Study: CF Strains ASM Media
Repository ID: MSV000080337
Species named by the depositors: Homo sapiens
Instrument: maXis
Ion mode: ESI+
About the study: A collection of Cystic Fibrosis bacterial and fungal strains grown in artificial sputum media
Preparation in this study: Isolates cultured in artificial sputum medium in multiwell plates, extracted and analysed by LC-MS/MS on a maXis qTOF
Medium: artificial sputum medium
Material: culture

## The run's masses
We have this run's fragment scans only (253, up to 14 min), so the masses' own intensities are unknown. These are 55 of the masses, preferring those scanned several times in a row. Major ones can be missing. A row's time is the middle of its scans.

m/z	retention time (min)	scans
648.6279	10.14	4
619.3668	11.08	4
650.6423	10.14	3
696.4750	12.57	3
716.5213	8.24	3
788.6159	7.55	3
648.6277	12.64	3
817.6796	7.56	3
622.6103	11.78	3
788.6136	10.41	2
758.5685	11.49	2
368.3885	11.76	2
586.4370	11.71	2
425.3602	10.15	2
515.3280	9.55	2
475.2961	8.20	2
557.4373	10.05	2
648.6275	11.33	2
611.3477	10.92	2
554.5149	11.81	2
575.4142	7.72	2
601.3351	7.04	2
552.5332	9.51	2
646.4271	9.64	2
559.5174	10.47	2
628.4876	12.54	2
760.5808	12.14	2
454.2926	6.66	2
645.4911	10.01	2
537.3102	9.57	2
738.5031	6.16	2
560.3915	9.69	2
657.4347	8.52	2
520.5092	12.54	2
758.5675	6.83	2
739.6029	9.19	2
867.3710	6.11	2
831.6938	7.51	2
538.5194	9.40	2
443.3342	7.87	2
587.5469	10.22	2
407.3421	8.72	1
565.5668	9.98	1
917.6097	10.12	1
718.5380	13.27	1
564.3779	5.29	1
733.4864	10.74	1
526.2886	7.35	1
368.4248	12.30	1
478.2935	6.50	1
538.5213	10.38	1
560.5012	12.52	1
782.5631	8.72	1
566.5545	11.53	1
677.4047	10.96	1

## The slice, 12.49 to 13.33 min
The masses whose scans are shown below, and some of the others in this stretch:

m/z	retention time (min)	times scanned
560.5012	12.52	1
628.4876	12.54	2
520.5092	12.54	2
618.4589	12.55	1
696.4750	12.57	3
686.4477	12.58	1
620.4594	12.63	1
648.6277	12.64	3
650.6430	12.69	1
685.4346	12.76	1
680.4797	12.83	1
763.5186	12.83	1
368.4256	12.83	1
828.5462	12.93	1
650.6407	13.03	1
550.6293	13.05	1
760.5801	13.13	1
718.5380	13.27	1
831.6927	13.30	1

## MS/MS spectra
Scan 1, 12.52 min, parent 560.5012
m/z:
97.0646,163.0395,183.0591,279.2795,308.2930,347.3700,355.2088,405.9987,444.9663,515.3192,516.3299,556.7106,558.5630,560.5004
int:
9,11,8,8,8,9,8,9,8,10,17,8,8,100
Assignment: The ion is C34H67NNaO3+. This ion alone may not settle the call.

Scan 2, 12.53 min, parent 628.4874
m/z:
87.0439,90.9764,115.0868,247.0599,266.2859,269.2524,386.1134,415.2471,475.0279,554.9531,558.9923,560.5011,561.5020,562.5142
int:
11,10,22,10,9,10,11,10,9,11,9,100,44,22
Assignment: Fragments with one fitting formula: 115.0868 C5H11N2O+, 87.0439 C4H7O2+. No formula scored well. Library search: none.

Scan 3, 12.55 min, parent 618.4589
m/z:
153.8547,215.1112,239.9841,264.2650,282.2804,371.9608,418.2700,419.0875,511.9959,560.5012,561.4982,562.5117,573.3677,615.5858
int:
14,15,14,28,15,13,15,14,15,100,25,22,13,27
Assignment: Ion formula probably C33H64NO9+. Much of the strong signal is not assigned to this ion.

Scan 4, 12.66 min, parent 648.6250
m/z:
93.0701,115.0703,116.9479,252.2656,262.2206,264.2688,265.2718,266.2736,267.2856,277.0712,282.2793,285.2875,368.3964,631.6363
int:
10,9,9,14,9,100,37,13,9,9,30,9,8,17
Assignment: Ion formula probably C42H82NO3+. Estimated probability 0.75. Likely class: Sphingolipids.
Fragment ions: m/z 282.2793 C18H36NO+ | m/z 264.2688 C18H34N+ | m/z 93.0701 C7H9+

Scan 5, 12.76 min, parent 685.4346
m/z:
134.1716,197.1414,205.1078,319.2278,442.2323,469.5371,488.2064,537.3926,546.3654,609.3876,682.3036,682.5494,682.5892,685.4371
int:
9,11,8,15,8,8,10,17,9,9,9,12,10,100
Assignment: The ion is C42H63NaO4P+. This ion alone may not settle the call.

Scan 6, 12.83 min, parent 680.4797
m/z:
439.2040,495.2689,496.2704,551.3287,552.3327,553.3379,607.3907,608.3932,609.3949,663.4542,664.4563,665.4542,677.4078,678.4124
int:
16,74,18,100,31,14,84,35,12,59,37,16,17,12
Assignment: [M+NH4]+ of C42H63O4P, probably Tris(2,4-di-tert-butylphenyl)phosphate, CC(C)(C)c1ccc(OP(=O)(Oc2ccc(C(C)(C)C)cc2C(C)(C)C)Oc2ccc(C(C)(C)C)cc2C(C)(C)C)c(C(C)(C)C)c1. Estimated probability 0.81. Likely class: Organic phosphoric acids and derivatives.
Structure candidates for C42H63O4P [M+NH4]+, most likely first: Tris(2,4-di-tert-butylphenyl)phosphate, CC(C)(C)c1ccc(OP(=O)(Oc2ccc(C(C)(C)C)cc2C(C)(C)C)Oc2ccc(C(C)(C)C)cc2C(C)(C)C)c(C(C)(C)C)c1, p=0.81 | not listed, p=0.19
Fragment ions: m/z 663.4542 C42H64O4P+ loss of NH3 | m/z 607.3907 C38H56O4P+ loss of C4H11N | m/z 551.3287 C34H48O4P+ | m/z 495.2689 C30H40O4P+ | m/z 439.2040 C26H32O4P+

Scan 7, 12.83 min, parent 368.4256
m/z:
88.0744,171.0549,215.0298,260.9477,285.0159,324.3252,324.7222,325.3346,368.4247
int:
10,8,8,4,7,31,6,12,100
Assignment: Ion formula probably C25H54N+.

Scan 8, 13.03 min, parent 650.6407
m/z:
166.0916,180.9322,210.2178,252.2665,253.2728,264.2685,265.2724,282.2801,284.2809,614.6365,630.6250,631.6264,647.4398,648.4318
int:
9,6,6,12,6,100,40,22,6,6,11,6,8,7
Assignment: Ion formula probably C42H84NO3+. Estimated probability 0.58.
Fragment ions: m/z 282.2801 C18H36NO+ | m/z 264.2685 C18H34N+

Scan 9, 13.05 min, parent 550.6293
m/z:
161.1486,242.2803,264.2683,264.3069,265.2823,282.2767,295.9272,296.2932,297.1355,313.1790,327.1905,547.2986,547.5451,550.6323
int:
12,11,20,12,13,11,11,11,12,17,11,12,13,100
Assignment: Ion formula probably C38H80N+. Much of the strong signal is not assigned to this ion.

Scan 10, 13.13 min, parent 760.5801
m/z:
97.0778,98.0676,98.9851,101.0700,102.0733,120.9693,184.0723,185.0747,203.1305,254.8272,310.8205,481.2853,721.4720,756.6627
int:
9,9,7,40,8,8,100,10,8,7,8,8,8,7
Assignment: Probably PC 34:1, C42H82NO8P, as [M+H]+. Estimated probability 0.75.
Fragment ions: m/z 184.0723 C5H15NO4P+ | m/z 120.9693 C2H2O4P+ | m/z 98.9851 H4O4P+

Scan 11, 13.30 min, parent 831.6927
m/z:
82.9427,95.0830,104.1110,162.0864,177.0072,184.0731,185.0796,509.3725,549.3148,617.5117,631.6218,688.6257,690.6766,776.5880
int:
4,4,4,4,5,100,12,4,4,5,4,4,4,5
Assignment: C47H96N2O7P+; most likely C47H95N2O7P as [M+H]+. No structure assigned. Estimated probability 0.75.
Fragment ions: m/z 690.6766 C45H88NO3+ | m/z 185.0796 C9H13O4+ | m/z 184.0731 C5H15NO4P+ | m/z 177.0072 C4H6N2O4P+

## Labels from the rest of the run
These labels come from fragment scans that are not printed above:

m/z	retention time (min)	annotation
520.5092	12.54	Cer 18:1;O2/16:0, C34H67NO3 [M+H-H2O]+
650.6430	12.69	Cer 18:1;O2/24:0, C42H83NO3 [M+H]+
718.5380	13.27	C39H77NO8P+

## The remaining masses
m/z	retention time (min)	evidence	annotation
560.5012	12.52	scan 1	probably C34H67NNaO3+
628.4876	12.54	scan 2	unlabelled
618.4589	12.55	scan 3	tentatively C33H64NO9+ (the spectrum may be mixed)
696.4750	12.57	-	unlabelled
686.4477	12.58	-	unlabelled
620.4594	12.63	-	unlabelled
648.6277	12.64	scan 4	tentatively C42H82NO3+
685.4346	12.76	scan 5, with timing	probably [M+Na]+ of the molecule that gives 680.4797 (likely Tris(2,4-di-tert-butylphenyl)phosphate), usually a lab contaminant
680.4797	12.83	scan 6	likely Tris(2,4-di-tert-butylphenyl)phosphate, C42H63O4P [M+NH4]+, usually a lab contaminant
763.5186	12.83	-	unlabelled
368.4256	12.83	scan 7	tentatively C25H54N+
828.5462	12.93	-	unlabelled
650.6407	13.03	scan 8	tentatively C42H84NO3+
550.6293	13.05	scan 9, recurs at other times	tentatively C38H80N+ (the spectrum may be mixed) (perhaps background, or a peak's tail)
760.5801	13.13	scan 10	likely PC 34:1, C42H82NO8P [M+H]+
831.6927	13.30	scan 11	probably C47H95N2O7P [M+H]+

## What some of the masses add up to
- At 12.83 min, 2 masses probably come from one molecule, likely Tris(2,4-di-tert-butylphenyl)phosphate (C42H63O4P), usually a lab contaminant: 680.4797 [M+NH4]+ and 685.4346 [M+Na]+.